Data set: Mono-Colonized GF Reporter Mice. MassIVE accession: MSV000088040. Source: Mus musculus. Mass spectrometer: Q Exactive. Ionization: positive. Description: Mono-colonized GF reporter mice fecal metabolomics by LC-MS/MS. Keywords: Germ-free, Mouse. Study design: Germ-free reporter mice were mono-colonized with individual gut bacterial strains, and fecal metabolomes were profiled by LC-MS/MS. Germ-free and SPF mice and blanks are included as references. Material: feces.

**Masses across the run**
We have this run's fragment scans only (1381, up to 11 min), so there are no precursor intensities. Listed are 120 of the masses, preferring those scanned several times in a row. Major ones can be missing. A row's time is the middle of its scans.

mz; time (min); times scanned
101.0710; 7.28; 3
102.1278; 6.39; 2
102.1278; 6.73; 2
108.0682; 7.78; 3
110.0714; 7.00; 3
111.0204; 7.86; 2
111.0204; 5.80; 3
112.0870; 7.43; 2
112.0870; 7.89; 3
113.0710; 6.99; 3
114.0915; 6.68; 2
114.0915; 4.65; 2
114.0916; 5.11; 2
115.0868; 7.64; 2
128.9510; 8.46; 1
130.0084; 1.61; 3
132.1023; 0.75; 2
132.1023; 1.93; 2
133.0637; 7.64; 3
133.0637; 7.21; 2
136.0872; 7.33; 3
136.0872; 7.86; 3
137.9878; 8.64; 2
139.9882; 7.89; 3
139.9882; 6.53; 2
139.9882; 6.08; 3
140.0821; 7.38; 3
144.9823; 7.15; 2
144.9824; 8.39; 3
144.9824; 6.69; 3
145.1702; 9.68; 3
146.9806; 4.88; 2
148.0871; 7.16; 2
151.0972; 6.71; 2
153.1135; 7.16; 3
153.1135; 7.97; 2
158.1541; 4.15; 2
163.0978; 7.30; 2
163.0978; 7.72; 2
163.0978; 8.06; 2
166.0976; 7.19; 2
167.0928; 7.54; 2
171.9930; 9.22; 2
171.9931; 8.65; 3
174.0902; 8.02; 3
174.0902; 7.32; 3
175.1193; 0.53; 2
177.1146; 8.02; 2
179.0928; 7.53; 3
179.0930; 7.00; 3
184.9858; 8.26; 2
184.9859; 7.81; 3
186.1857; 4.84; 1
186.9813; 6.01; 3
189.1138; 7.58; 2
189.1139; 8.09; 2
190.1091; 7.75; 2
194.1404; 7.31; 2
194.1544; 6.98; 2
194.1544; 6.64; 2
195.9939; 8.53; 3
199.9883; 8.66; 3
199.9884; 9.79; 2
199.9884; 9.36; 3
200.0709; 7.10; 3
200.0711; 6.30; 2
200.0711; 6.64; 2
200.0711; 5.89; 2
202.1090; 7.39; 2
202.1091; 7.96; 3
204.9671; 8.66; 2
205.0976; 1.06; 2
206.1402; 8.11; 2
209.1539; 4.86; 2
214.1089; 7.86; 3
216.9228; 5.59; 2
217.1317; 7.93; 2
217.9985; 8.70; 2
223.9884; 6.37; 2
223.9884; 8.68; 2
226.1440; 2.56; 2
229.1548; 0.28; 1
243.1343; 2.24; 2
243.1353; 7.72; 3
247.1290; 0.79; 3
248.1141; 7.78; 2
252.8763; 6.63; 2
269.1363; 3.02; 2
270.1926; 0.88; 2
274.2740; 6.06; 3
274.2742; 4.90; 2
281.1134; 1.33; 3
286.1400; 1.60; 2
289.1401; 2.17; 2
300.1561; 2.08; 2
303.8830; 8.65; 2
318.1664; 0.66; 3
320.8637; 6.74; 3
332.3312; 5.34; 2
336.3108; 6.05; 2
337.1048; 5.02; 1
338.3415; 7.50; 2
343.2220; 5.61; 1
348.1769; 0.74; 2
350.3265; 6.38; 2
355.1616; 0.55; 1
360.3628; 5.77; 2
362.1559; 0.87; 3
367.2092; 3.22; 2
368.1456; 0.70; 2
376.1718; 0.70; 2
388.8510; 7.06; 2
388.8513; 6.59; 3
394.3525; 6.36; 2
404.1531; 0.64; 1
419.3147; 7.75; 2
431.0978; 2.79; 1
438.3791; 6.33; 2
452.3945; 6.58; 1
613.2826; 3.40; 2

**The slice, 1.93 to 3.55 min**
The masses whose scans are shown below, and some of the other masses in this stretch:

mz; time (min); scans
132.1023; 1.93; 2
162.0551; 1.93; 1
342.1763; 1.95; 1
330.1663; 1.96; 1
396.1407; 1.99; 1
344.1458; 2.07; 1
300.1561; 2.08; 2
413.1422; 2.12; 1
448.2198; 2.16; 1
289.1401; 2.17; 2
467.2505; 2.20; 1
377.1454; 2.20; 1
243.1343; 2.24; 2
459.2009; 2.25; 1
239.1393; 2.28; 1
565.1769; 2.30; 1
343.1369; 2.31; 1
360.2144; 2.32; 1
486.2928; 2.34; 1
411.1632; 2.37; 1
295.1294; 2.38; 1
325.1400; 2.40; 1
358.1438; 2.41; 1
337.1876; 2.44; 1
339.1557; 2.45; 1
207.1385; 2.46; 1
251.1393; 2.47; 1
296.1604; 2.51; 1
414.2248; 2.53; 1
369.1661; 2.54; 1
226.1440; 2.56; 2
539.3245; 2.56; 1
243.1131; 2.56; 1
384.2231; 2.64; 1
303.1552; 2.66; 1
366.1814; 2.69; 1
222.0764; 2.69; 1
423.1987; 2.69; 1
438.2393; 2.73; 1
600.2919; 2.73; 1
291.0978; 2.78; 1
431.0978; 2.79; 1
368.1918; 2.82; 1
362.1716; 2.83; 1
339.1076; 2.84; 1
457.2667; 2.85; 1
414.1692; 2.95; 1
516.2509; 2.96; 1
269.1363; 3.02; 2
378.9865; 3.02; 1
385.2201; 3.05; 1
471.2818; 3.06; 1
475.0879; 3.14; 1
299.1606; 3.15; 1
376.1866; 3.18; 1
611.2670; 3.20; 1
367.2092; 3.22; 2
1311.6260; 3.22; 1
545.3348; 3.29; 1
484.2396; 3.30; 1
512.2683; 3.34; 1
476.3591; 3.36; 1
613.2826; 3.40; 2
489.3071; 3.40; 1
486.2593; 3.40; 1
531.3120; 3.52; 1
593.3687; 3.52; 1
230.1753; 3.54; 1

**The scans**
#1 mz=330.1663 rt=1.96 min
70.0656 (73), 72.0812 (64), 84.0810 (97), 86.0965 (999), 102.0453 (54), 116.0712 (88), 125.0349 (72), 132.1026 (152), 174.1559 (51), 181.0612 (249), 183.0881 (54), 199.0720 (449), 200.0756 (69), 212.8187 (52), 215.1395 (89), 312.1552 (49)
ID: Ion C14H24N3O6+, likely [M+H]+ of C14H23N3O6; structure open.
Fragment ions:
- m/z 70.0656 C4H8N+
- m/z 72.0812 C4H10N+
- m/z 84.0810 C5H10N+
- m/z 86.0965 C5H12N+
- m/z 116.0712 C5H10NO2+
- m/z 125.0349 C5H5N2O2+
- m/z 132.1026 C6H14NO2+ (loss of C8H10N2O4)
- m/z 181.0612 C8H9N2O3+ (loss of C6H15NO3)
- m/z 199.0720 C8H11N2O4+ (loss of C6H13NO2)
- m/z 215.1395 C10H19N2O3+ (loss of C4H5NO3)
- m/z 312.1552 C14H22N3O5+ (loss of H2O)

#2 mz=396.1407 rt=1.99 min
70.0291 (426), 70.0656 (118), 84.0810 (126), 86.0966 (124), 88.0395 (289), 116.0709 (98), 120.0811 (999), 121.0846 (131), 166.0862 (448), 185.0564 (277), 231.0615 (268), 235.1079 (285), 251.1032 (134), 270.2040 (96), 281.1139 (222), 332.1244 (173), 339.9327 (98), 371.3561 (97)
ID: Ion C17H22N3O8+, likely [M+H]+ of C17H21N3O8; structure open.
Fragment ions:
- m/z 70.0291 C3H4NO+
- m/z 70.0656 C4H8N+
- m/z 84.0810 C5H10N+
- m/z 86.0966 C5H12N+
- m/z 88.0395 C3H6NO2+
- m/z 116.0709 C5H10NO2+
- m/z 120.0811 C8H10N+
- m/z 166.0862 C9H12NO2+
- m/z 185.0564 C7H9N2O4+
- m/z 231.0615 C8H11N2O6+ (loss of C9H11NO2)
- m/z 235.1079 C12H15N2O3+ (loss of C5H7NO5)
- m/z 251.1032 C12H15N2O4+ (loss of C5H7NO4)
- m/z 281.1139 C13H17N2O5+ (loss of C4H5NO3)
- m/z 332.1244 C16H18N3O5+ (loss of CH2O2 + H2O)
Structure candidates for C17H21N3O8 [M+H]+, most likely first:
- NC(CC(=O)NC(CC(=O)O)C(=O)NC(Cc1ccccc1)C(=O)O)C(=O)O: 0.20
- Asp-Asp-Phe, NC(CC(=O)O)C(=O)NC(CC(=O)O)C(=O)NC(Cc1ccccc1)C(=O)O: 0.16
- not listed: 0.64

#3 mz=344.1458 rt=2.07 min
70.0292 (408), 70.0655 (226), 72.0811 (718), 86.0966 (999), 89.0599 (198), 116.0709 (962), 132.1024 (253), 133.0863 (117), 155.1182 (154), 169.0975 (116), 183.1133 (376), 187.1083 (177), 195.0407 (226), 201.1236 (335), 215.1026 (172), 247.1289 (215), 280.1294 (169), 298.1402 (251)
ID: Losses from the precursor: CH2O2 to 298.1402, CH2O2 + H2O to 280.1294, C5H7NO3 to 215.1026. Formula candidates: C14H22N3O7+, score 0.85. Top candidate: [M+H]+ of C14H21N3O7. If C14H22N3O7+: assigned product ions: 298.1402 C13H20N3O5+, 280.1294 C13H18N3O4+, 247.1289 C10H19N2O5+, 215.1026 C9H15N2O4+, 201.1236 C9H17N2O3+, 195.0407 C8H7N2O4+, 187.1083 C8H15N2O3+, 183.1133 C9H15N2O2+, 169.0975 C8H13N2O2+, 155.1182 C8H15N2O+, 133.0863 C6H13O3+, 132.1024 C6H14NO2+, 116.0709 C5H10NO2+, 89.0599 C4H9O2+, 86.0966 C5H12N+, 72.0811 C4H10N+, 70.0655 C4H8N+, 70.0292 C3H4NO+. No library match.

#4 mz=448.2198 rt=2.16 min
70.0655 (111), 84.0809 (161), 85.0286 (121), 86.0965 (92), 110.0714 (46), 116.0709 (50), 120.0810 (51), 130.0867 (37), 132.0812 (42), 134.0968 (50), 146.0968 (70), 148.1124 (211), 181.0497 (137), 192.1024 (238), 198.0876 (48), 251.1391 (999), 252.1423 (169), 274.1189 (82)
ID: By mass alone: 148.1124 C10H14N+, 146.0968 C10H12N+, 134.0968 C9H12N+, 120.0810 C8H10N+, 116.0709 C5H10NO2+, 86.0965 C5H12N+, 85.0286 C4H5O2+, 84.0809 C5H10N+, 70.0655 C4H8N+. Often a marker: 84.0809 (lysine or pipecolate immonium); isomers are possible. No confident formula. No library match.

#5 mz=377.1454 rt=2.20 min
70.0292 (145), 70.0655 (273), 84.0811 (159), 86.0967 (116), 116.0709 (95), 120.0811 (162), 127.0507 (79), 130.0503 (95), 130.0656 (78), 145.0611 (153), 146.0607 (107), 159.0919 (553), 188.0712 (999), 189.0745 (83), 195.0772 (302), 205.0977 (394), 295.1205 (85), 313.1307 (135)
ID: Tentatively NC(CC(=O)O)C(=O)NCC(=O)NC(Cc1c[nH]c2ccccc12)C(=O)O or a related isomer (C17H20N4O6, [M+H]+).
Fragment ions:
- m/z 70.0292 C3H4NO+
- m/z 70.0655 C4H8N+
- m/z 84.0811 C5H10N+
- m/z 86.0967 C5H12N+
- m/z 116.0709 C5H10NO2+
- m/z 120.0811 C8H10N+
- m/z 127.0507 C5H7N2O2+
- m/z 130.0503 C5H8NO3+
- m/z 130.0656 C9H8N+
- m/z 145.0611 C5H9N2O3+
- m/z 146.0607 C9H8NO+
- m/z 159.0919 C10H11N2+
- m/z 188.0712 C11H10NO2+ (loss of C6H11N3O4)
- m/z 195.0772 C9H11N2O3+ (loss of C8H10N2O3)
- m/z 205.0977 C11H13N2O2+ (loss of C6H8N2O4)
- m/z 295.1205 C16H15N4O2+
- m/z 313.1307 C16H17N4O3+ (loss of CH2O2 + H2O)
Structure candidates for C17H20N4O6 [M+H]+, most likely first:
- NC(CC(=O)O)C(=O)NCC(=O)NC(Cc1c[nH]c2ccccc12)C(=O)O: 0.38
- NCC(=O)NC(CC(=O)O)C(=O)NC(Cc1c[nH]c2ccccc12)C(=O)O: 0.11
- not listed: 0.51

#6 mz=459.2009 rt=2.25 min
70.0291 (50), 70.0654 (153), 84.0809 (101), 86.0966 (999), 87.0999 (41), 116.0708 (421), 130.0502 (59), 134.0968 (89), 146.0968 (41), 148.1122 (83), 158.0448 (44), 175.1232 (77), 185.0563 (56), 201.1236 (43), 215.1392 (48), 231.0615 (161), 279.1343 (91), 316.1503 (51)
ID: By mass alone: 148.1122 C10H14N+, 134.0968 C9H12N+, 130.0502 C5H8NO3+, 116.0708 C5H10NO2+, 86.0966 C5H12N+, 84.0809 C5H10N+, 70.0654 C4H8N+, 70.0291 C3H4NO+. Often a marker: 86.0966 (leucine or isoleucine immonium), 70.0654 (proline immonium); isomers are possible. No confident formula. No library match.

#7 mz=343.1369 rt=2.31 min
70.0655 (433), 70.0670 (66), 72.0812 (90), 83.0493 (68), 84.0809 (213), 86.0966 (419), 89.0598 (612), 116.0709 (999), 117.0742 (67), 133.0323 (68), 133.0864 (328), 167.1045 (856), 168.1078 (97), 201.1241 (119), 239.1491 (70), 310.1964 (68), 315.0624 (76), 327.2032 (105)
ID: Losses from the precursor: C6H8O6 to 167.1045. By mass alone: 133.0864 C6H13O3+, 116.0709 C5H10NO2+, 89.0598 C4H9O2+, 86.0966 C5H12N+, 84.0809 C5H10N+, 72.0812 C4H10N+, 70.0655 C4H8N+. Often a marker: 133.0864 (polyethylene glycol unit), 89.0598 (polyethylene glycol unit), 86.0966 (leucine or isoleucine immonium); isomers are possible. No confident formula. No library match.

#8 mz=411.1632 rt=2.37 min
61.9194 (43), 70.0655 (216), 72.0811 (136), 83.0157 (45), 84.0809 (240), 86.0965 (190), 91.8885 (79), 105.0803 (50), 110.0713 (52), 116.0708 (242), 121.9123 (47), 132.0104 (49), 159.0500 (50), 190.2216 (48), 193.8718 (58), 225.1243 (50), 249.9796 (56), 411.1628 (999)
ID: By mass alone: 116.0708 C5H10NO2+, 86.0965 C5H12N+, 84.0809 C5H10N+, 72.0811 C4H10N+, 70.0655 C4H8N+. Often a marker: 86.0965 (leucine or isoleucine immonium), 84.0809 (lysine or pipecolate immonium), 70.0655 (proline immonium); isomers are possible. No confident formula. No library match.

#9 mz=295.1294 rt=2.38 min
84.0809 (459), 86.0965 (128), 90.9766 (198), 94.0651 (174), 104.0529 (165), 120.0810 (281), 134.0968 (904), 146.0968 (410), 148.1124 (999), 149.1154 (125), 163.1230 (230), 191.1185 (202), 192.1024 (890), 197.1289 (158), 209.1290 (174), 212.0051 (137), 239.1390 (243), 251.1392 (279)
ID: Tentative composition C14H19N2O5+.
Fragment ions:
- m/z 84.0809 C5H10N+
- m/z 86.0965 C5H12N+
- m/z 94.0651 C6H8N+
- m/z 120.0810 C8H10N+ (loss of C6H9NO5)
- m/z 134.0968 C9H12N+ (loss of C5H7NO5)
- m/z 146.0968 C10H12N+ (loss of C4H7NO5)
- m/z 148.1124 C10H14N+ (loss of C4H5NO5)
- m/z 163.1230 C10H15N2+ (loss of C4H4O5)
- m/z 191.1185 C11H15N2O+ (loss of C3H4O4)
- m/z 192.1024 C11H14NO2+ (loss of C3H5NO3)
- m/z 197.1289 C10H17N2O2+ (loss of C4H2O3)
- m/z 209.1290 C11H17N2O2+ (loss of C3H2O3)
- m/z 239.1390 C12H19N2O3+ (loss of C2O2)
- m/z 251.1392 C13H19N2O3+ (loss of CO2)

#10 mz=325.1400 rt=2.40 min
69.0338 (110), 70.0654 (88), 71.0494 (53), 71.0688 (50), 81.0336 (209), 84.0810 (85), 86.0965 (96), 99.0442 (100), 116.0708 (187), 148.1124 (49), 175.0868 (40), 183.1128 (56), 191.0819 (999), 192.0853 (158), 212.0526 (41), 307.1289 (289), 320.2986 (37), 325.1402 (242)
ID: [M+H]+ of C15H20N2O6, probably Quinoxalinedione + 2Methyl +, Cc1cc2[nH]c(=O)c(=O)n(CC(O)C(O)C(O)CO)c2cc1C.
Fragment ions:
- m/z 69.0338 C4H5O+
- m/z 70.0654 C4H8N+
- m/z 71.0494 C4H7O+
- m/z 81.0336 C5H5O+
- m/z 84.0810 C5H10N+
- m/z 86.0965 C5H12N+
- m/z 99.0442 C5H7O2+
- m/z 116.0708 C5H10NO2+
- m/z 148.1124 C10H14N+ (loss of C5H7NO6)
- m/z 183.1128 C9H15N2O2+ (loss of C6H6O4)
- m/z 191.0819 C10H11N2O2+ from *n1c(=O)c(=O)[nH]c2cc(C)c(C)cc21
- m/z 307.1289 C15H19N2O5+ (loss of H2O)
- m/z 325.1402 C15H21N2O6+ (precursor)
Structure candidates for C15H20N2O6 [M+H]+, most likely first:
- Quinoxalinedione + 2Methyl +, Cc1cc2[nH]c(=O)c(=O)n(CC(O)C(O)C(O)CO)c2cc1C: 0.80
- not listed: 0.20

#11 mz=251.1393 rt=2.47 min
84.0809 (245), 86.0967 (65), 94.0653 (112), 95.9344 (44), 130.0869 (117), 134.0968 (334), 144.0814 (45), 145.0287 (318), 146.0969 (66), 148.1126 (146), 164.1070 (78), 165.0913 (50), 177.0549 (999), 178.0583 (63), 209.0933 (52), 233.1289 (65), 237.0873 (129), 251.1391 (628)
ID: Tentatively COc1cc(C=CC(=O)NCCCN)ccc1O (C13H18N2O3, [M+H]+).
Fragment ions:
- m/z 84.0809 C5H10N+ (loss of C8H9NO3)
- m/z 86.0967 C5H12N+ (loss of C8H7NO3)
- m/z 94.0653 C6H8N+ (loss of C7H11NO3)
- m/z 130.0869 C6H12NO2+ (loss of C7H7NO)
- m/z 134.0968 C9H12N+ (loss of C4H7NO3)
- m/z 144.0814 C10H10N+ (loss of C3H9NO3)
- m/z 146.0969 C10H12N+ (loss of C3H7NO3)
- m/z 148.1126 C10H14N+ (loss of C3H5NO3)
- m/z 164.1070 C10H14NO+ (loss of C3H5NO2)
- m/z 165.0913 C10H13O2+ (loss of C3H6N2O)
- m/z 177.0549 C10H9O3+ (loss of C3H10N2)
- m/z 209.0933 C10H13N2O3+ (loss of C3H6)
- m/z 233.1289 C13H17N2O2+ (loss of H2O)
- m/z 251.1391 C13H19N2O3+ (precursor)
Structure candidates for C13H18N2O3 [M+H]+, most likely first:
- COc1cc(C=CC(=O)NCCCN)ccc1O: 0.61
- not listed: 0.39

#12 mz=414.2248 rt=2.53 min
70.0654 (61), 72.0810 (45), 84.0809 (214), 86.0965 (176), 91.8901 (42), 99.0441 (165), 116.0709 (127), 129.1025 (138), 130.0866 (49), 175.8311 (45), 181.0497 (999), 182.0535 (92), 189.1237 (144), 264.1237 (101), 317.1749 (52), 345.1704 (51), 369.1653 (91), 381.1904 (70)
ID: A weak lead: LPC 9:0;O, C17H36NO8P, [M+H]+. This scan alone may not settle the call.
Fragment ions:
- m/z 70.0654 C4H8N+
- m/z 72.0810 C4H10N+
- m/z 84.0809 C5H10N+
- m/z 86.0965 C5H12N+
- m/z 99.0441 C5H7O2+
- m/z 116.0709 C5H10NO2+
- m/z 130.0866 C6H12NO2+
- m/z 181.0497 C9H9O4+
- m/z 264.1237 C14H18NO4+

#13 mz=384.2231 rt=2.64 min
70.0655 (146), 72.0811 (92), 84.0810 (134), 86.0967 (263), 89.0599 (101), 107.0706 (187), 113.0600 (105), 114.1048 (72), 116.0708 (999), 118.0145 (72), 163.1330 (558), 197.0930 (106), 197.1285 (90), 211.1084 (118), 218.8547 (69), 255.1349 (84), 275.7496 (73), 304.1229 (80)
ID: By mass alone: 163.1330 C8H19O3+, 116.0708 C5H10NO2+, 107.0706 C4H11O3+, 89.0599 C4H9O2+, 86.0967 C5H12N+, 84.0810 C5H10N+, 72.0811 C4H10N+, 70.0655 C4H8N+. Often a marker: 86.0967 (leucine or isoleucine immonium); isomers are possible. Formula candidates: C16H34NO9+, score 0.30. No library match.

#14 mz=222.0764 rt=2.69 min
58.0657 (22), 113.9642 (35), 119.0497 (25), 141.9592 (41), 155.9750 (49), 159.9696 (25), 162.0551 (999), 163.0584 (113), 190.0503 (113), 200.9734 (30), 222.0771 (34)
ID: Ion C11H12NO4+, likely [M+H]+ of C11H11NO4; structure open.
Fragment ions:
- m/z 162.0551 C9H8NO2+ (loss of C2H4O2)
- m/z 190.0503 C10H8NO3+ (loss of CH4O)
- m/z 222.0771 C11H12NO4+ (precursor)

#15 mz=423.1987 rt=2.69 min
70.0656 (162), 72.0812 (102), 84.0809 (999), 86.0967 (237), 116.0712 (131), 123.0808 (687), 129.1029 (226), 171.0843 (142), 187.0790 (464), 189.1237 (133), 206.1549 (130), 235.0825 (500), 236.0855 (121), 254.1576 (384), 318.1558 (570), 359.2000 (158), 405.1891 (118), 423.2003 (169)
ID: Ion C18H35N2O5S2+, likely [M+H]+ of C18H34N2O5S2; structure open. Likely class: Carboxylic acids and derivatives.
Fragment ions:
- m/z 70.0656 C4H8N+
- m/z 72.0812 C4H10N+
- m/z 84.0809 C5H10N+
- m/z 86.0967 C5H12N+
- m/z 116.0712 C5H10NO2+
- m/z 123.0808 C8H11O+
- m/z 129.1029 C6H13N2O+
- m/z 171.0843 C9H15OS+
- m/z 187.0790 C9H15O2S+
- m/z 189.1237 C8H17N2O3+
- m/z 206.1549 C13H20NO+
- m/z 235.0825 C10H19O2S2+ (loss of C8H16N2O3)
- m/z 254.1576 C14H24NOS+ (loss of C4H11NO4S)
- m/z 318.1558 C15H28NO2S2+ (loss of C3H7NO3)
- m/z 359.2000 C17H31N2O4S+ (loss of CH4OS)
- m/z 405.1891 C18H33N2O4S2+ (loss of H2O)
- m/z 423.2003 C18H35N2O5S2+ (precursor)

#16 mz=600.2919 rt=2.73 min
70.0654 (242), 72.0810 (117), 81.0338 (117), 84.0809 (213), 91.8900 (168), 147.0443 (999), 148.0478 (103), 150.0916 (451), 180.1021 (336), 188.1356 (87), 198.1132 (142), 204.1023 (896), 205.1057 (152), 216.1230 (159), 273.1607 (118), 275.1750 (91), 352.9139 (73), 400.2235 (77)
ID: Ion C31H42N3O9+, likely [M+H]+ of C31H41N3O9; structure open.
Fragment ions:
- m/z 70.0654 C4H8N+
- m/z 72.0810 C4H10N+
- m/z 81.0338 C5H5O+
- m/z 84.0809 C5H10N+
- m/z 147.0443 C9H7O2+
- m/z 150.0916 C9H12NO+
- m/z 180.1021 C10H14NO2+
- m/z 198.1132 C10H16NO3+
- m/z 204.1023 C12H14NO2+
- m/z 216.1230 C10H18NO4+
- m/z 273.1607 C16H21N2O2+
- m/z 275.1750 C16H23N2O2+
- m/z 400.2235 C22H30N3O4+

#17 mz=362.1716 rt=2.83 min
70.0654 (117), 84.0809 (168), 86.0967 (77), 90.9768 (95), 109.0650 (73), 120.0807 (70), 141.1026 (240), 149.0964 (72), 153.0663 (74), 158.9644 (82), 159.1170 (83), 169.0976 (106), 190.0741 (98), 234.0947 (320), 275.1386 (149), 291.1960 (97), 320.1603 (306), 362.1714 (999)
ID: Losses from the precursor: C2H2O to 320.1603. By mass alone: 159.1170 C12H15+, 120.0807 C8H10N+, 86.0967 C5H12N+, 84.0809 C5H10N+, 70.0654 C4H8N+. Often a marker: 120.0807 (phenylalanine immonium), 86.0967 (leucine or isoleucine immonium), 84.0809 (lysine or pipecolate immonium); isomers are possible. No confident formula. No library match.

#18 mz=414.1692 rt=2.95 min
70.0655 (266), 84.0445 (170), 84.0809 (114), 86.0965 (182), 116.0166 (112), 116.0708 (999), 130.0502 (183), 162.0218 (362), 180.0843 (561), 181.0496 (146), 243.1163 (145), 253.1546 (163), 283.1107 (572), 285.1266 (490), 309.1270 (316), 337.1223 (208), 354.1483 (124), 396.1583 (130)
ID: Tentative composition C18H28N3O6S+.
Fragment ions:
- m/z 70.0655 C4H8N+
- m/z 84.0445 C4H6NO+
- m/z 84.0809 C5H10N+
- m/z 86.0965 C5H12N+
- m/z 116.0166 C4H6NOS+
- m/z 116.0708 C5H10NO2+
- m/z 130.0502 C5H8NO3+
- m/z 162.0218 C5H8NO3S+
- m/z 180.0843 C10H14NS+
- m/z 181.0496 C9H9O4+
- m/z 243.1163 C11H19N2O2S+ (loss of C7H9NO4)
- m/z 253.1546 C13H21N2O3+ (loss of C5H7NO3S)
- m/z 283.1107 C13H19N2O3S+ (loss of C5H9NO3)
- m/z 285.1266 C13H21N2O3S+ (loss of C5H7NO3)
- m/z 309.1270 C15H21N2O3S+ (loss of C3H7NO3)
- m/z 337.1223 C16H21N2O4S+ (loss of C2H7NO2)
- m/z 354.1483 C16H24N3O4S+ (loss of C2H4O2)
- m/z 396.1583 C18H26N3O5S+ (loss of H2O)

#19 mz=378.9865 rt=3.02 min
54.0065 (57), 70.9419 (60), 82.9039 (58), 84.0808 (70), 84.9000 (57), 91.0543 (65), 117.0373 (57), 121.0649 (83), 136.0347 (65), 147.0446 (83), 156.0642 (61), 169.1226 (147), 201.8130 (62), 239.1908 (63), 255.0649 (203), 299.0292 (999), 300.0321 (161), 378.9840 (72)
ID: Losses from the precursor: SO3 to 299.0292. By mass alone: 91.0543 C7H7+, 84.0808 C5H10N+. No confident formula. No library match.

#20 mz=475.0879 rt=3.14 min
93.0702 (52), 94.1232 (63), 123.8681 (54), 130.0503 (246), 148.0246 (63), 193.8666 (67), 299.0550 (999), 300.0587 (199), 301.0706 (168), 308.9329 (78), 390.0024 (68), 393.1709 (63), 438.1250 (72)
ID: Losses from the precursor: C6H8O6 to 299.0550. By mass alone: 130.0503 C5H8NO3+, 93.0702 C7H9+. No confident formula. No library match.

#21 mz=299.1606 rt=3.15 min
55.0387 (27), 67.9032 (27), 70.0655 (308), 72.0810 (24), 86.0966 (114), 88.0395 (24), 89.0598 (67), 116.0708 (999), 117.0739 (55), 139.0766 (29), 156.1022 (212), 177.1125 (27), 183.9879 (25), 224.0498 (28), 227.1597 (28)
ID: Tentatively CCC(C)C(NC(=O)C1CO1)C(=O)N1CCCC1C(=O)O or a related isomer (C14H22N2O5, [M+H]+). Likely class: Carboxylic acids and derivatives.
Fragment ions:
- m/z 70.0655 C4H8N+
- m/z 86.0966 C5H12N+
- m/z 89.0598 C4H9O2+
- m/z 116.0708 C5H10NO2+ (loss of C9H13NO3)
- m/z 156.1022 C8H14NO2+ (loss of C6H9NO3)
Structure candidates for C14H22N2O5 [M+H]+, most likely first:
- CCC(C)C(NC(=O)C1CO1)C(=O)N1CCCC1C(=O)O: 0.17
- CCC(C)C(NC(=O)C(C)=O)C(=O)N1CCCC1C(=O)O (in silico): 0.03
- not listed: 0.80

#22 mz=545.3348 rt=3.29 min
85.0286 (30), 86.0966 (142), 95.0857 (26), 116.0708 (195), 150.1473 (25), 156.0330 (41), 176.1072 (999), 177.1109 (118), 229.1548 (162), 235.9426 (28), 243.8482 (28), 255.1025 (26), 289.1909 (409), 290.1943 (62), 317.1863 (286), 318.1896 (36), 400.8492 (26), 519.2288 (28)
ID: Ion C29H45N4O6+, likely [M+H]+ of C29H44N4O6; structure open.
Fragment ions:
- m/z 86.0966 C5H12N+
- m/z 116.0708 C5H10NO2+
- m/z 176.1072 C11H14NO+
- m/z 229.1548 C11H21N2O3+
- m/z 289.1909 C17H25N2O2+
- m/z 317.1863 C18H25N2O3+

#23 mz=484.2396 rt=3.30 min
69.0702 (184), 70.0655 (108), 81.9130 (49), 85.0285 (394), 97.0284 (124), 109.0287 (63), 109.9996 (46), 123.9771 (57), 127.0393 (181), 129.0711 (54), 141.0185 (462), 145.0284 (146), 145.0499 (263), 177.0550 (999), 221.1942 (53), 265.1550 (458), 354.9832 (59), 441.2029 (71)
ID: By mass alone: 129.0711 C10H9+, 85.0285 C4H5O2+, 70.0655 C4H8N+, 69.0702 C5H9+. No confident formula. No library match.

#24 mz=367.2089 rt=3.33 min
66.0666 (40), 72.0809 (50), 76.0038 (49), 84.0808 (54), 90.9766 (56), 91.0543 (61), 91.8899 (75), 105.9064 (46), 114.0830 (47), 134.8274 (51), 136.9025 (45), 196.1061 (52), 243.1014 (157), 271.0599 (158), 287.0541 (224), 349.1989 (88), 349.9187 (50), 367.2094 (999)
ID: Losses from the precursor: H2O to 349.1989. By mass alone: 91.0543 C7H7+, 84.0808 C5H10N+, 72.0809 C4H10N+. Often a marker: 91.0543 (benzyl or tropylium), 84.0808 (lysine or pipecolate immonium); isomers are possible. No confident formula. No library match.

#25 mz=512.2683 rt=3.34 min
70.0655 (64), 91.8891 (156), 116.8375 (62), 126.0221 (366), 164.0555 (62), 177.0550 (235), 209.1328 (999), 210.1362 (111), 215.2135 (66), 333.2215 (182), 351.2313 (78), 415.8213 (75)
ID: Tentative composition C26H42NO7S+. Another ion of the same compound would help confirm this.
Fragment ions:
- m/z 70.0655 C4H8N+
- m/z 126.0221 C2H8NO3S+
- m/z 164.0555 C5H10NO5+
- m/z 177.0550 C10H9O3+
- m/z 209.1328 C16H17+
- m/z 333.2215 C24H29O+
- m/z 351.2313 C24H31O2+

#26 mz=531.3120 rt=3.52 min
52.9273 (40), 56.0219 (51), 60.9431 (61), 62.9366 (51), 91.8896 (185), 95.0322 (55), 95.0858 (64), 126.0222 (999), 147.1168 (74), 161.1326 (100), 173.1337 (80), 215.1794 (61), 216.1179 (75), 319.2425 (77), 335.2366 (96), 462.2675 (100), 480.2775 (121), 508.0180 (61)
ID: Tentative composition C26H47N2O7S+. Likely class: Steroids and steroid derivatives.
Fragment ions:
- m/z 95.0858 C7H11+
- m/z 126.0222 C2H8NO3S+
- m/z 147.1168 C11H15+
- m/z 161.1326 C12H17+
- m/z 173.1337 C13H17+
- m/z 215.1794 C16H23+
Structure candidates for C26H43NO7S [M+NH4]+, most likely first:
- 7-oxo-taurodeoxycholate, CC(CCC(=O)NCCS(=O)(=O)O)C1CCC2C3C(=O)CC4CC(O)CCC4(C)C3CC(O)C12C: 0.13
- not listed: 0.87

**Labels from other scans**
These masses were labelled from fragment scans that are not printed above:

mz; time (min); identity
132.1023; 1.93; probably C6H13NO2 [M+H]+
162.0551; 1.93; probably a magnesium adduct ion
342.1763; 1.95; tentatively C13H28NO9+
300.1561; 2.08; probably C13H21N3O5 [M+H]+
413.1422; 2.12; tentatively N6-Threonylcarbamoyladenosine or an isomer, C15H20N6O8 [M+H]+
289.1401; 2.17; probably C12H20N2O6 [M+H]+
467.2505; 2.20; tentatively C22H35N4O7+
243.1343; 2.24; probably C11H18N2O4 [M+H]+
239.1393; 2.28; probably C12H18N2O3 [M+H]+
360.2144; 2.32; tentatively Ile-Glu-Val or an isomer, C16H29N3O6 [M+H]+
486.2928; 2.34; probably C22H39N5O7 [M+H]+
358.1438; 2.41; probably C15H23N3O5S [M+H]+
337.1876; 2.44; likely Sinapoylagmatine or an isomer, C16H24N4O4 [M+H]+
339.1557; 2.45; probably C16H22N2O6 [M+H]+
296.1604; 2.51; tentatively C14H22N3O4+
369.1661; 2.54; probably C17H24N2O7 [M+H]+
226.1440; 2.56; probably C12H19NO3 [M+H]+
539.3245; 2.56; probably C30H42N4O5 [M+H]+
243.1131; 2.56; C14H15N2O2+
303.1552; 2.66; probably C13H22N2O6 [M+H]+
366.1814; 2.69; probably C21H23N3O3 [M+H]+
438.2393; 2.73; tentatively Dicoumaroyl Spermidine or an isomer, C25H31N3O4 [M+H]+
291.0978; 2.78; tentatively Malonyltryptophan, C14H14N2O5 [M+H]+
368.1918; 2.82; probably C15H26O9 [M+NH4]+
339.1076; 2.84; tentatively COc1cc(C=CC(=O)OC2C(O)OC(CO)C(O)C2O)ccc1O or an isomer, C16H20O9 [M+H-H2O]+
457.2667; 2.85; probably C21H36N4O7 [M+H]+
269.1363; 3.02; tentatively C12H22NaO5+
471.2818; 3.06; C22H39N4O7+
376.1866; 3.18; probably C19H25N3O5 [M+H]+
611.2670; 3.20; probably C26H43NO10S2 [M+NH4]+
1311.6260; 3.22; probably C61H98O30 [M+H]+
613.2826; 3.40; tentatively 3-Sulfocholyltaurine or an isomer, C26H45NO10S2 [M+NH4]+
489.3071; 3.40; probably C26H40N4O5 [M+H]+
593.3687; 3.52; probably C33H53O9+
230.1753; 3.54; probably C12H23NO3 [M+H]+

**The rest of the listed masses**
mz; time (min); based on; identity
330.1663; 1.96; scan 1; probably C14H23N3O6 [M+H]+
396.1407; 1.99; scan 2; probably C17H21N3O8 [M+H]+
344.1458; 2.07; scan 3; no label
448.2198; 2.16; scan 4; no label
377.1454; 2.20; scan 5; tentatively NC(CC(=O)O)C(=O)NCC(=O)NC(Cc1c[nH]c2ccccc12)C(=O)O or an isomer, C17H20N4O6 [M+H]+
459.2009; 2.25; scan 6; no label
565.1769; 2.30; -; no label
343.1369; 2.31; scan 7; no label
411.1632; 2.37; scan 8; no label
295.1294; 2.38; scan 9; tentatively C14H19N2O5+
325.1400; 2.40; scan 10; likely Quinoxalinedione + 2Methyl +, C15H20N2O6 [M+H]+
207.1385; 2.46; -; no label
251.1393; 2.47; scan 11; tentatively COc1cc(C=CC(=O)NCCCN)ccc1O, C13H18N2O3 [M+H]+
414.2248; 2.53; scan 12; tentatively LPC 9:0;O, C17H36NO8P [M+H]+
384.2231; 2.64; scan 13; no label
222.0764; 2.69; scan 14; probably C11H11NO4 [M+H]+
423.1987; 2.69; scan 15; probably C18H34N2O5S2 [M+H]+
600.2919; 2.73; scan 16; probably C31H41N3O9 [M+H]+
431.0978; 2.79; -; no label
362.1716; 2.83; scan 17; no label
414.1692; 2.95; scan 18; tentatively C18H28N3O6S+
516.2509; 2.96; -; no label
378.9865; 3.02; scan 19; no label
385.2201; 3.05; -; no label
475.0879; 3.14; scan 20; no label
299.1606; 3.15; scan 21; tentatively CCC(C)C(NC(=O)C1CO1)C(=O)N1CCCC1C(=O)O or an isomer, C14H22N2O5 [M+H]+
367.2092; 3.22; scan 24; no label
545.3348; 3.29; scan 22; probably C29H44N4O6 [M+H]+
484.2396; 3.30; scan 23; no label
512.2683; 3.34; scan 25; tentatively C26H42NO7S+
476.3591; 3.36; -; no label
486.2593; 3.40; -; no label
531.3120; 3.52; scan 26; tentatively C26H47N2O7S+